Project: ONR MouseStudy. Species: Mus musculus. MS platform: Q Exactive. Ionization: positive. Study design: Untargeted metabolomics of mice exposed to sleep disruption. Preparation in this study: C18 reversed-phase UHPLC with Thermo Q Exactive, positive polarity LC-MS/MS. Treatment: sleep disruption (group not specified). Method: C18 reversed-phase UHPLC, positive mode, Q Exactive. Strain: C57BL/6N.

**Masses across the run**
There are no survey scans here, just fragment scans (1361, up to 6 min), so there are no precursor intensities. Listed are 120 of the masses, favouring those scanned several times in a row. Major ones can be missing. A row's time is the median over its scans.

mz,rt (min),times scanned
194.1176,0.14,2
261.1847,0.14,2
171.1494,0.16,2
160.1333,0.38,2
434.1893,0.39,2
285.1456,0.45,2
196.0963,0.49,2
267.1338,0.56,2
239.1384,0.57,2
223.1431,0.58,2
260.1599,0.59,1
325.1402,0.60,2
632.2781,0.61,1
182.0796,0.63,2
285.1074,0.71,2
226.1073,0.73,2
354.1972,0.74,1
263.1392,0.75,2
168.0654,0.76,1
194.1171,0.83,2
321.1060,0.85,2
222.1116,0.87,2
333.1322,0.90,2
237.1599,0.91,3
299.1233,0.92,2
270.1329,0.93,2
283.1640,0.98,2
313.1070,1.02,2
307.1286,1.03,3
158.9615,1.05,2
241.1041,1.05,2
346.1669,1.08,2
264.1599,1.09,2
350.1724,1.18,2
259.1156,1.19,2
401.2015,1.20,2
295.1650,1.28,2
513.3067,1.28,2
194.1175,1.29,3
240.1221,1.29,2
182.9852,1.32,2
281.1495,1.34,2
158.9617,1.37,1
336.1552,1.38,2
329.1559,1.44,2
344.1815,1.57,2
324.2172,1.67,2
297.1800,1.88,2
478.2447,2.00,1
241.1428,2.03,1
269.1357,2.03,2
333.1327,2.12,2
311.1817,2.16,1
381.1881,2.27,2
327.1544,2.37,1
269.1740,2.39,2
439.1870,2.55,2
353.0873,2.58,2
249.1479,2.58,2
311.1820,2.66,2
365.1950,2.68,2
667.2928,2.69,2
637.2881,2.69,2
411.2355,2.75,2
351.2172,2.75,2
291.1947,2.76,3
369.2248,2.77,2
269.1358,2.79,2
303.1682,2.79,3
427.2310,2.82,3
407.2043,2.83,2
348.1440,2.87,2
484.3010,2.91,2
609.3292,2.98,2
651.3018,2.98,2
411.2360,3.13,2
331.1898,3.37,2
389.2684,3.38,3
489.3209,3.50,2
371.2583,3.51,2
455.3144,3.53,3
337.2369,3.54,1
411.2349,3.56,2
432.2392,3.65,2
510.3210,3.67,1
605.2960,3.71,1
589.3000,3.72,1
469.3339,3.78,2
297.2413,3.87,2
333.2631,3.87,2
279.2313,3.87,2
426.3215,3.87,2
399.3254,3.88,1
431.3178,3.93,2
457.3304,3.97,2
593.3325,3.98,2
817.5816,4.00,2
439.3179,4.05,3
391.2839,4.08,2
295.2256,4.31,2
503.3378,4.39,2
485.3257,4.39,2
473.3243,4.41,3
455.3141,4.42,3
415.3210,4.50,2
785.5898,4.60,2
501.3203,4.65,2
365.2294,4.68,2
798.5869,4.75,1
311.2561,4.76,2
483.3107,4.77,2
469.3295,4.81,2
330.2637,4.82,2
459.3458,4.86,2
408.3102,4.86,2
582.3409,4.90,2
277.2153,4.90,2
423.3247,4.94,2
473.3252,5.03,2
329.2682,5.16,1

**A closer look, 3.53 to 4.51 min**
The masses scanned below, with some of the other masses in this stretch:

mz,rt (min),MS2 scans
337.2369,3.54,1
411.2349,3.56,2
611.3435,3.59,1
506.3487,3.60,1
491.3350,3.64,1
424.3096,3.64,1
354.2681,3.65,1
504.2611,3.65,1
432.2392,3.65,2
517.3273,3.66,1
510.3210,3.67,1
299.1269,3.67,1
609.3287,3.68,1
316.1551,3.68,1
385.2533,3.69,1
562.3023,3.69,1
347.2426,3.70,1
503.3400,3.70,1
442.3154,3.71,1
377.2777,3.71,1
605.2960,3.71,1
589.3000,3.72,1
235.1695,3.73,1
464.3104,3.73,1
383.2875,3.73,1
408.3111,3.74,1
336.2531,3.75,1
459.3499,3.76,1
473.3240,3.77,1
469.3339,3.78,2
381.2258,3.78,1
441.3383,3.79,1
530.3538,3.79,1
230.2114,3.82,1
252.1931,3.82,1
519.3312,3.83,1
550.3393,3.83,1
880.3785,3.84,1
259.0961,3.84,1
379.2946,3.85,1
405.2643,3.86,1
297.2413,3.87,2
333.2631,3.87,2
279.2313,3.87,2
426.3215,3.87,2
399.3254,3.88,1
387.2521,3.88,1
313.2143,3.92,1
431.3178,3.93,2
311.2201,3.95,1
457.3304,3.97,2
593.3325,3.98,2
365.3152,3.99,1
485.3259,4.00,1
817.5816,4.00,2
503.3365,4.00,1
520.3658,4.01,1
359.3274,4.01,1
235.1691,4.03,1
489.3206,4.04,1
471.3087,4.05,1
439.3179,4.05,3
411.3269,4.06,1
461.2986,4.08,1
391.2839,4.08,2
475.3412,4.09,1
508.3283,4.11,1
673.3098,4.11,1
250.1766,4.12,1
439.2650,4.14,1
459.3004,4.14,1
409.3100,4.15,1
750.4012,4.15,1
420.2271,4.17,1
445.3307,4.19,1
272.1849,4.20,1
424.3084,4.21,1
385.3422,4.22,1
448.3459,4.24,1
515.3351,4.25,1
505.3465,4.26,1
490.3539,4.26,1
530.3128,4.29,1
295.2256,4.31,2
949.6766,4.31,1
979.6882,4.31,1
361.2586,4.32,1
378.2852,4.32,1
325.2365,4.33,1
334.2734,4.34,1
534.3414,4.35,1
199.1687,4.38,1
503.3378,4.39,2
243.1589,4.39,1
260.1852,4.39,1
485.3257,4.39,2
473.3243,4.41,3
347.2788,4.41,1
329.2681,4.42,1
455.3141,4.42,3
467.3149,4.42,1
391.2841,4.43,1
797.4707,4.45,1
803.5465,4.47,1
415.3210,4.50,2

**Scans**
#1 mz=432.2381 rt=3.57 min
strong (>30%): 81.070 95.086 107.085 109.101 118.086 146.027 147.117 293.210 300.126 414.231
Tentative composition C21H38NO6S+. A better scan would help confirm this. Confidence 0.54.

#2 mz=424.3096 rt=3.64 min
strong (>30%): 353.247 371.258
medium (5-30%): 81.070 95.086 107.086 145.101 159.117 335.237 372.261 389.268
By mass alone: 159.117 C12H15+, 145.101 C11H13+, 107.086 C8H11+, 95.086 C7H11+, 81.070 C6H9+.

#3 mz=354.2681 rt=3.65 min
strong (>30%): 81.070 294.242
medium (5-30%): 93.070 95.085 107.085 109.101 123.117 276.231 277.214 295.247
By mass alone: 109.101 C8H13+, 107.085 C8H11+, 95.085 C7H11+, 93.070 C7H9+, 81.070 C6H9+.

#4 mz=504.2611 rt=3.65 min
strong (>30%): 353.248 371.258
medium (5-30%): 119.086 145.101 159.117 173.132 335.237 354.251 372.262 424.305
Losses from the precursor: SO3 to 424.305. Fragments: 424.305 C24H42NO5+, 173.132 C13H17+, 159.117 C12H15+, 145.101 C11H13+, 119.086 C9H11+. Ion formula C24H42NO8S+; adduct and structure open.

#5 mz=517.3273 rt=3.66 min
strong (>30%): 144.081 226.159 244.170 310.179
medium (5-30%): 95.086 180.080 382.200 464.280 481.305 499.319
Losses from the precursor: H2O to 499.319, 2 H2O to 481.305. Tentative composition C26H49N2O6S+. A better scan would help confirm this. Confidence 0.67.

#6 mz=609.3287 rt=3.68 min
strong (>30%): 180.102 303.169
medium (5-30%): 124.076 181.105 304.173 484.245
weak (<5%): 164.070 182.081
Fragments: 484.245 C26H34N3O6+, 303.169 C17H23N2O3+, 180.102 C10H14NO2+, 124.076 C7H10NO+. Tentative composition C33H45N4O7+. Confidence 0.52.

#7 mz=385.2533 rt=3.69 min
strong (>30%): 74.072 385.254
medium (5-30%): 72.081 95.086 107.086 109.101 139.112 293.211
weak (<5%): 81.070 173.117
By mass alone: 109.101 C8H13+, 107.086 C8H11+, 95.086 C7H11+, 74.072 C2H8N3+, 72.081 C4H10N+.

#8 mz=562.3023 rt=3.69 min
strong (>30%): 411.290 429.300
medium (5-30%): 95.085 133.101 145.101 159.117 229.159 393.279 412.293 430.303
Assigned ions: 229.159 C16H21O+, 159.117 C12H15+, 145.101 C11H13+, 95.085 C7H11+. Likely formula C27H44O9S ([M+NH4]+, ion C27H48NO9S+).

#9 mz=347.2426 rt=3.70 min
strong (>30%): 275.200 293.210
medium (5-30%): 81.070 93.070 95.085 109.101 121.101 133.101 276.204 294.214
Losses from the precursor: 3 H2O to 293.210. Assigned ions: 293.210 C18H29O3+, 275.200 C18H27O2+, 109.101 C8H13+, 95.085 C7H11+, 93.070 C7H9+, 81.070 C6H9+. Likely formula C18H34O6 ([M+H]+, ion C18H35O6+). Confidence 1.00. Class: Fatty Acyls.

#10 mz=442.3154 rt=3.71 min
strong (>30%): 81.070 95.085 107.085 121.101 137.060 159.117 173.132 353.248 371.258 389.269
Fragments: 389.269 C24H37O4+, 371.258 C24H35O3+, 353.248 C24H33O2+, 95.085 C7H11+. Tentative composition C24H44NO6+. Confidence 0.67.
Ranked candidates for C24H40O6 [M+NH4]+: 15% CC(CCC(=O)O)C1CCC2C3C(O)CC4CC(O)CCC4(CO)C3CC(O)C12C; 11% CC(CCC(=O)O)C1CCC2C3C(O)CC4CCCC(O)(O)C4(C)C3CC(O)C12C; 5% CC(CCC(=O)O)C1CCC2C3C(O)CC4(O)CC(O)CCC4(C)C3CC(O)C12C; 69% other

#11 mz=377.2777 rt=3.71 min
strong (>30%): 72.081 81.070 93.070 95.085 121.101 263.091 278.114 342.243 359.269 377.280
Losses from the precursor: H2O to 359.269. Likely formula C22H36N2O3 ([M+H]+, ion C22H37N2O3+). A better scan would help confirm this. Confidence 0.82.

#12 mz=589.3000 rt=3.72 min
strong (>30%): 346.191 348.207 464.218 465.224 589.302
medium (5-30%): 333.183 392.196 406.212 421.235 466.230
Assigned product ions: 465.224 C28H33O6+, 464.218 C26H30N3O5+. Likely formula C33H40N4O6 ([M+H]+, ion C33H41N4O6+). Confidence 0.82.
Ranked candidates for C33H40N4O6 [M+H]+: 10% CC=C1C(=CC2=NC(=Cc3[nH]c(CC4NC(=O)C(CC)=C4C)c(C)c3CCC(=O)O)C(CCC(=O)O)=C2C)NC(=O)C1C (in silico); 90% other

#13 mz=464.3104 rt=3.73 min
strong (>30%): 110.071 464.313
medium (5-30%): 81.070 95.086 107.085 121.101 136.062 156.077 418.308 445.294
By mass alone: 107.085 C8H11+, 95.086 C7H11+, 81.070 C6H9+.

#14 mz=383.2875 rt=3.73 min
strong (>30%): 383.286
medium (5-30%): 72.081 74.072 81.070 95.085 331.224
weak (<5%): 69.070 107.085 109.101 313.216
By mass alone: 109.101 C8H13+, 95.085 C7H11+, 81.070 C6H9+, 74.072 C2H8N3+, 72.081 C4H10N+. Candidate ion formulas, none certain: C21H39N2O4+, score 0.47.

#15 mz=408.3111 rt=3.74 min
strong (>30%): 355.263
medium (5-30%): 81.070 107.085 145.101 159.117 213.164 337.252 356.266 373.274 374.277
Losses from the precursor: H2O + NH3 to 373.274. Fragment formulas: 373.274 C24H37O3+, 355.263 C24H35O2+, 337.252 C24H33O+, 213.164 C16H21+, 159.117 C12H15+, 145.101 C11H13+. [M+NH4]+ of C24H38O4; a weak lead is 7alpha-hydroxy-3-oxo-5beta-cholan-24-oate, CC(CCC(=O)O)C1CCC2C3C(O)CC4CC(=O)CCC4(C)C3CCC12C or something close to it. Confidence 0.69.

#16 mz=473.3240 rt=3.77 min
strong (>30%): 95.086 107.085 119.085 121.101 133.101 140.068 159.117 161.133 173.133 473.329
Fragment formulas: 173.133 C13H17+, 161.133 C12H17+, 159.117 C12H15+, 119.085 C9H11+, 107.085 C8H11+, 95.086 C7H11+. Tentative composition C29H45O5+. Confidence 0.78.

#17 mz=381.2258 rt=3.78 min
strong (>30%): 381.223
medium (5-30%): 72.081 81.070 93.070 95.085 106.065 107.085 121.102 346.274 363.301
By mass alone: 107.085 C8H11+, 106.065 C7H8N+, 95.085 C7H11+, 81.070 C6H9+, 72.081 C4H10N+.

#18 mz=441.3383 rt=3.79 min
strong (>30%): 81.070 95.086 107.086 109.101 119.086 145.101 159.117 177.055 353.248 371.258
Tentative composition C29H45O3+. A better scan would help confirm this. Confidence 0.87.

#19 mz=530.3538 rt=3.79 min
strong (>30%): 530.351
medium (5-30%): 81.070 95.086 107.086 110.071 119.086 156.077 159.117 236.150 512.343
Losses from the precursor: H2O to 512.343. By mass alone: 159.117 C12H15+, 119.086 C9H11+, 107.086 C8H11+, 95.086 C7H11+, 81.070 C6H9+.

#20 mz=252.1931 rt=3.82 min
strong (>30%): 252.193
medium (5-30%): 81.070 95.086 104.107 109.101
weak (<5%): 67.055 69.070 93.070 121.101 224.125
Fragments: 109.101 C8H13+, 104.107 C5H14NO+, 95.086 C7H11+, 81.070 C6H9+, 69.070 C5H9+, 67.055 C5H7+. Tentative composition C13H27NNaO2+. Confidence 0.50.

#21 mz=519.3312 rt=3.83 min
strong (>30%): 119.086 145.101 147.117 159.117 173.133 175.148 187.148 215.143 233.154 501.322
Losses from the precursor: H2O to 501.322. Fragments: 233.154 C15H21O2+, 187.148 C14H19+, 175.148 C13H19+, 173.133 C13H17+, 145.101 C11H13+, 119.086 C9H11+. Tentative composition C30H47O7+. Confidence 0.88.

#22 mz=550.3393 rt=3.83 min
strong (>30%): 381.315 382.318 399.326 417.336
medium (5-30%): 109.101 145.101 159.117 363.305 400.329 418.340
Peaks explained: 159.117 C12H15+, 145.101 C11H13+, 109.101 C8H13+. Ion formula C27H52NO8S+; adduct and structure open.

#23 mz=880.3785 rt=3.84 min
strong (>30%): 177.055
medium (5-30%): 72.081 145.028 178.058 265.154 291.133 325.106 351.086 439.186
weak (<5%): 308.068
Tentative composition C48H55N4O12+. The selected precursor is its M+1 isotope peak. Confidence 0.71.

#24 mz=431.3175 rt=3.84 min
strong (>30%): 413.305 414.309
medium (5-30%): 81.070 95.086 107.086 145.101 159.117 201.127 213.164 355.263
Fragment formulas: 413.305 C27H41O3+, 355.263 C24H35O2+, 201.127 C14H17O+, 159.117 C12H15+, 145.101 C11H13+, 95.086 C7H11+. Likely formula C27H46O6 ([M+H-2H2O]+, ion C27H43O4+). Confidence 0.71. Class: Steroids and steroid derivatives.
Ranked candidates: 12% CC(CCCC(C)(O)C(=O)O)C1CCC2C3C(O)CC4CC(O)CCC4(C)C3CC(O)C12C as [M+H-2H2O]+; 4% CC(=CCCC(C)C1CCC2C3C(O)CC4CC(O)CCC4(C)C3CC(O)C12C)C(=O)O as [M+H-H2O]+; 3% CC(CCC(O)C(C)C(=O)O)C1CCC2C3C(O)CC4CC(O)CCC4(C)C3CC(O)C12C as [M+H-2H2O]+; 81% other

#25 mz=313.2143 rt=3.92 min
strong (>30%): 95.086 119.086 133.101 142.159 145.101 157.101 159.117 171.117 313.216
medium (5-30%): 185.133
Fragments: 171.117 C13H15+, 159.117 C12H15+, 157.101 C12H13+, 119.086 C9H11+. Tentative composition C21H29O2+. Confidence 0.81.

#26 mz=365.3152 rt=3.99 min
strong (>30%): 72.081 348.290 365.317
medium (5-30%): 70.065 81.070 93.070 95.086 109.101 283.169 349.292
Fragment formulas: 348.290 C22H38NO2+, 81.070 C6H9+, 72.081 C4H10N+, 70.065 C4H8N+. Ion formula C22H41N2O2+; adduct and structure open. Confidence 0.99.

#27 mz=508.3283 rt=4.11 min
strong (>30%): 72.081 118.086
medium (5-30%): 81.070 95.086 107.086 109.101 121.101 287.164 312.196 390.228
Peaks explained: 118.086 C5H12NO2+, 72.081 C4H10N+. Ion formula C28H46NO7+; adduct and structure open. Confidence 0.95.

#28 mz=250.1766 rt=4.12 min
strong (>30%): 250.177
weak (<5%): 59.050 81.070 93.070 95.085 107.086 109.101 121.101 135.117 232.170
[M+Na]+ of C13H25NO2; a weak lead is 13-aminotridec-8-enoic acid, NCCCCC=CCCCCCCC(=O)O or something close to it. This ion alone may not settle the call. Confidence 0.58.

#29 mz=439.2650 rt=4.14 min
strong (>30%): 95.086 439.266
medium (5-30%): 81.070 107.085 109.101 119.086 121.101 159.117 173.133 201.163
Fragments: 159.117 C12H15+, 119.086 C9H11+, 109.101 C8H13+, 95.086 C7H11+. Best formula C22H40O7 as [M+Na]+; not identified further.

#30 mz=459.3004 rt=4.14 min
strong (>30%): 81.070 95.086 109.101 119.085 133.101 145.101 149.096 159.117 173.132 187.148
Formula only (level 4): C30H38N2O2, [M+H]+.

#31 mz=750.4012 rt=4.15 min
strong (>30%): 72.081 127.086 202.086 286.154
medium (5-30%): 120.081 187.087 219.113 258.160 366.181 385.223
Peaks explained: 286.154 C16H20N3O2+, 127.086 C6H11N2O+. Ion formula C42H52N7O6+; adduct and structure open. Confidence 0.98.

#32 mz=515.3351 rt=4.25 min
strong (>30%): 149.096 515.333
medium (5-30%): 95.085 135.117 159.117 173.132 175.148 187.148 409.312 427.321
Assigned ions: 187.148 C14H19+, 175.148 C13H19+, 173.132 C13H17+, 159.117 C12H15+, 149.096 C10H13O+, 95.085 C7H11+. C31H47O6+ fits the precursor's mass; [M+H]+ of C31H46O6. Structure not assigned.

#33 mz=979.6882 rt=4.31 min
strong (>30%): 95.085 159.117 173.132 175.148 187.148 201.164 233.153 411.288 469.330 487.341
By mass alone: 173.132 C13H17+, 159.117 C12H15+, 95.085 C7H11+.

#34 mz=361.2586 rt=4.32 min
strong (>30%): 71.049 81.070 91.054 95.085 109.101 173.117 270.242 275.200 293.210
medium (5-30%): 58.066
Assigned ions: 293.210 C18H29O3+, 275.200 C18H27O2+, 91.054 C7H7+, 81.070 C6H9+. A weak lead: FA 18:1;O4 methyl ester, C19H36O6, [M+H]+. Confidence 0.57.

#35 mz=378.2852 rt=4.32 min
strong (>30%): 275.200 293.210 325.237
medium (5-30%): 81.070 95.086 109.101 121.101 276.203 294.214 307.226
Elutes with scan 34, and together they fit one molecule, C19H36O6, as [M+H]+ there and [M+NH4]+ here. The ion is then C19H40NO6+.

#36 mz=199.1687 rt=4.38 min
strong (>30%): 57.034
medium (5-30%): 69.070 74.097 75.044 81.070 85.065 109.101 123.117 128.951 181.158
Likely formula C12H22O2 ([M+H]+, ion C12H23O2+). Confidence 0.81.

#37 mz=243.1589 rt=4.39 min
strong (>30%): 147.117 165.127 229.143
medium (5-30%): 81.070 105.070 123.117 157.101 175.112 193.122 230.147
Peaks explained: 229.143 C12H21O4+, 147.117 C11H15+. A weak lead: FA 12:2;O2 methyl ester, C13H22O4, [M+H]+. Confidence 0.54.

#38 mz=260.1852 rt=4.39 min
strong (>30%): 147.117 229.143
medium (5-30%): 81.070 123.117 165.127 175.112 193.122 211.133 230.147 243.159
Appears at about the same time as scan 37, and the two masses fit one molecule, C13H22O4, as [M+H]+ there and [M+NH4]+ here. The ion is then C13H26NO4+.

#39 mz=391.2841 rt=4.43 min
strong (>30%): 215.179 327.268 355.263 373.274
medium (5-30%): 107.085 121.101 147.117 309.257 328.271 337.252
The precursor loses H2O (water) to 373.274, H4O2 (two waters) to 355.263. Neutral formula C24H38O4 ([M+H]+); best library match 12-Ketolithocholic acid, SMILES CC(CCC(=O)O)C1CCC2C3CCC4CC(O)CCC4(C)C3CC(=O)C12C.

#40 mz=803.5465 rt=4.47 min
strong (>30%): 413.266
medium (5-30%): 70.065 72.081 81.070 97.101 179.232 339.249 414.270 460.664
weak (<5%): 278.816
Comes out with scan 39, and together they fit one molecule, C24H38O4, as [M+H]+ there and [2M+Na]+ here. So this ion is probably C48H76NaO8+.

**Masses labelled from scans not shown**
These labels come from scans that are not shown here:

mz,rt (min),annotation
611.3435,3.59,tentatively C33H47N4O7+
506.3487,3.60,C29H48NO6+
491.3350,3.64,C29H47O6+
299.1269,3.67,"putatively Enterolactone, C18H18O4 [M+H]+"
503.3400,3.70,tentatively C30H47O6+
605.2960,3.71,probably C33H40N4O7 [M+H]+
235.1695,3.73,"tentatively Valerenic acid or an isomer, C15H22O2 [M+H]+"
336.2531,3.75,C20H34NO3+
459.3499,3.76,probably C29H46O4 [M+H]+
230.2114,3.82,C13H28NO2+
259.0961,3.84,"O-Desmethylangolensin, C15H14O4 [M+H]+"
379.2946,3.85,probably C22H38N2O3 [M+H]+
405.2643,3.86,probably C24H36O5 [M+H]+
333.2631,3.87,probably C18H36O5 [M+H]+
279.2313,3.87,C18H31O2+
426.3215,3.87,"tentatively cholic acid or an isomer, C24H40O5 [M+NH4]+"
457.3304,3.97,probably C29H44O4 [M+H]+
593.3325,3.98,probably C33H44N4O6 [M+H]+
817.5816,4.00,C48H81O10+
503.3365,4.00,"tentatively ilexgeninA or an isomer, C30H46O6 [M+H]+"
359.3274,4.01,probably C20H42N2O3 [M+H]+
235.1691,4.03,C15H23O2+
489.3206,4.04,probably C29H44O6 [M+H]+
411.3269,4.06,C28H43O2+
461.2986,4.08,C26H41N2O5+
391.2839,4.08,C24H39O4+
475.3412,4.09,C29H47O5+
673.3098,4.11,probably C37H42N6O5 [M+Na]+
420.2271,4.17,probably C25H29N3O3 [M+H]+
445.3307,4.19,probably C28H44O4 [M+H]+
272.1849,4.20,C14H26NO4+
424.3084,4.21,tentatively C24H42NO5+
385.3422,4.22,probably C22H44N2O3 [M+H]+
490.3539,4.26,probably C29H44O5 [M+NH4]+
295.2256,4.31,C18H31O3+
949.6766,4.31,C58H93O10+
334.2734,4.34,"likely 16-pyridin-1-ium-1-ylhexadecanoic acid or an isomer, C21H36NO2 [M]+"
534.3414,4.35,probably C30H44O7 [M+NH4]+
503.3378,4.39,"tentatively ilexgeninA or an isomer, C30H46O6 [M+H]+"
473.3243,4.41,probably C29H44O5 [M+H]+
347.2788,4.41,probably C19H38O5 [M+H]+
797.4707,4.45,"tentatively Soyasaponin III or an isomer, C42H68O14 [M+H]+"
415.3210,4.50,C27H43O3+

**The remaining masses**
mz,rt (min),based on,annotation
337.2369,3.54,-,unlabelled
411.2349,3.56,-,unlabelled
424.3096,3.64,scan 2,unlabelled
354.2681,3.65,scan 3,unlabelled
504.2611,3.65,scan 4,probably C24H42NO8S+
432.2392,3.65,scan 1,tentatively C21H38NO6S+
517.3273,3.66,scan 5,tentatively C26H49N2O6S+
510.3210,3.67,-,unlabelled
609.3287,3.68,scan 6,tentatively C33H45N4O7+
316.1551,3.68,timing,probably [M+NH4]+ of the molecule that gives 299.1269 (putatively Enterolactone)
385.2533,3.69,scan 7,unlabelled
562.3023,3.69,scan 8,probably C27H44O9S [M+NH4]+
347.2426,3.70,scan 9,probably C18H34O6 [M+H]+
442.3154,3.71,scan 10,tentatively C24H44NO6+
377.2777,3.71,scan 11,probably C22H36N2O3 [M+H]+
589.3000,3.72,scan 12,probably C33H40N4O6 [M+H]+
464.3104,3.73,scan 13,unlabelled
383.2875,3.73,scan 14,unlabelled
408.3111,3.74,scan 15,"tentatively 7alpha-hydroxy-3-oxo-5beta-cholan-24-oate or an isomer, C24H38O4 [M+NH4]+"
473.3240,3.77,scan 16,tentatively C29H45O5+
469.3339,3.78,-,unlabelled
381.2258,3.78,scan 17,unlabelled
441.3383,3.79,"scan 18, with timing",probably [M+H-H2O]+ of the molecule that gives 459.3499 (C29H46O4)
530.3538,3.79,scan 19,unlabelled
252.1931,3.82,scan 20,tentatively C13H27NNaO2+
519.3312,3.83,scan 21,tentatively C30H47O7+
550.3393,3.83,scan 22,probably C27H52NO8S+
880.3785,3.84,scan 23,perhaps an isotope peak of C48H55N4O12+
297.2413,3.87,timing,probably [M+H-2H2O]+ of the molecule that gives 333.2631 (C18H36O5)
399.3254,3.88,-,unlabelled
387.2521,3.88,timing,probably [M+H-H2O]+ of the molecule that gives 405.2643 (C24H36O5)
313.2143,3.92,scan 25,tentatively C21H29O2+
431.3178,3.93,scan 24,probably C27H46O6 [M+H-2H2O]+
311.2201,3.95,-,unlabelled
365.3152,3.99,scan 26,C22H41N2O2+
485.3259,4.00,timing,probably [M+H-H2O]+ of the molecule that gives 503.3365 (tentatively ilexgeninA or an isomer)
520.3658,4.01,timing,probably [M+NH4]+ of the molecule that gives 503.3365 (tentatively ilexgeninA or an isomer)
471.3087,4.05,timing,probably [M+H-H2O]+ of the molecule that gives 489.3206 (C29H44O6)
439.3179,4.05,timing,probably [M+H-H2O]+ of the molecule that gives 457.3304 (C29H44O4)
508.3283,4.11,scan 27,C28H46NO7+
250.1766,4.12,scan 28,"tentatively 13-aminotridec-8-enoic acid or an isomer, C13H25NO2 [M+Na]+"
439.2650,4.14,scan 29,probably C22H40O7 [M+Na]+
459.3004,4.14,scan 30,probably C30H38N2O2 [M+H]+
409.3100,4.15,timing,probably [M+H-2H2O]+ of the molecule that gives 445.3307 (C28H44O4)
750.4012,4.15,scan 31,C42H52N7O6+
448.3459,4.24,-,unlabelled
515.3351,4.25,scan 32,probably C31H46O6 [M+H]+
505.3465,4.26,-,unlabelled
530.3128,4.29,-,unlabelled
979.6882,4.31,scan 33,unlabelled
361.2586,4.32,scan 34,"tentatively FA 18:1;O4 methyl ester, C19H36O6 [M+H]+"
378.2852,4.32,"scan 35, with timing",probably [M+NH4]+ of the molecule that gives 361.2586 (tentatively FA 18:1;O4 methyl ester)
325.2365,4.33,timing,probably [M+H-2H2O]+ of the molecule that gives 361.2586 (tentatively FA 18:1;O4 methyl ester)
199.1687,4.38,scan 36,probably C12H22O2 [M+H]+
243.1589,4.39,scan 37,"tentatively FA 12:2;O2 methyl ester, C13H22O4 [M+H]+"
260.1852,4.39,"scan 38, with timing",probably [M+NH4]+ of the molecule that gives 243.1589 (tentatively FA 12:2;O2 methyl ester)
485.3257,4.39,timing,probably [M+H-H2O]+ of the molecule that gives 503.3378 (tentatively ilexgeninA or an isomer)
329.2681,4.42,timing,probably [M+H-H2O]+ of the molecule that gives 347.2788 (C19H38O5)
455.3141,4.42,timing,probably [M+H-H2O]+ of the molecule that gives 473.3243 (C29H44O5)
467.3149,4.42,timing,probably [M+H-2H2O]+ of the molecule that gives 503.3378 (tentatively ilexgeninA or an isomer)
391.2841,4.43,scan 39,"putatively 12-Ketolithocholic acid, C24H38O4 [M+H]+"
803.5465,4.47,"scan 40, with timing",probably [2M+Na]+ of the molecule that gives 391.2841 (putatively 12-Ketolithocholic acid)

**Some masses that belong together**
- At 3.67 min, 2 masses probably come from one molecule, putatively Enterolactone (C18H18O4): 299.1269 [M+H]+ and 316.1551 [M+NH4]+.
- At 3.76 min, 2 masses probably come from one molecule, C29H46O4: 459.3499 [M+H]+ and 441.3383 [M+H-H2O]+.
- At 3.86 min, 2 masses probably come from one molecule, C24H36O5: 405.2643 [M+H]+ and 387.2521 [M+H-H2O]+.
- At 3.87 min, 2 masses probably come from one molecule, C18H36O5: 333.2631 [M+H]+ and 297.2413 [M+H-2H2O]+.
- At 3.97 min, 2 masses probably come from one molecule, C29H44O4: 457.3304 [M+H]+ and 439.3179 [M+H-H2O]+.
- At 4.00 min, 3 masses probably come from one molecule, tentatively ilexgeninA or an isomer (C30H46O6): 503.3365 [M+H]+, 520.3658 [M+NH4]+ and 485.3259 [M+H-H2O]+.
- At 4.04 min, 2 masses probably come from one molecule, C29H44O6: 489.3206 [M+H]+ and 471.3087 [M+H-H2O]+.
- At 4.19 min, 2 masses probably come from one molecule, C28H44O4: 445.3307 [M+H]+ and 409.3100 [M+H-2H2O]+.
- At 4.32 min, 3 masses probably come from one molecule, tentatively FA 18:1;O4 methyl ester (C19H36O6): 361.2586 [M+H]+, 378.2852 [M+NH4]+ and 325.2365 [M+H-2H2O]+.
- At 4.39 min, 3 masses probably come from one molecule, tentatively ilexgeninA or an isomer (C30H46O6): 503.3378 [M+H]+, 485.3257 [M+H-H2O]+ and 467.3149 [M+H-2H2O]+.
- At 4.39 min, 2 masses probably come from one molecule, tentatively FA 12:2;O2 methyl ester (C13H22O4): 243.1589 [M+H]+ and 260.1852 [M+NH4]+.
- At 4.41 min, 2 masses probably come from one molecule, C29H44O5: 473.3243 [M+H]+ and 455.3141 [M+H-H2O]+.
- At 4.41 min, 2 masses probably come from one molecule, C19H38O5: 347.2788 [M+H]+ and 329.2681 [M+H-H2O]+.
- At 4.43 min, 2 masses probably come from one molecule, putatively 12-Ketolithocholic acid (C24H38O4): 391.2841 [M+H]+ and 803.5465 [2M+Na]+.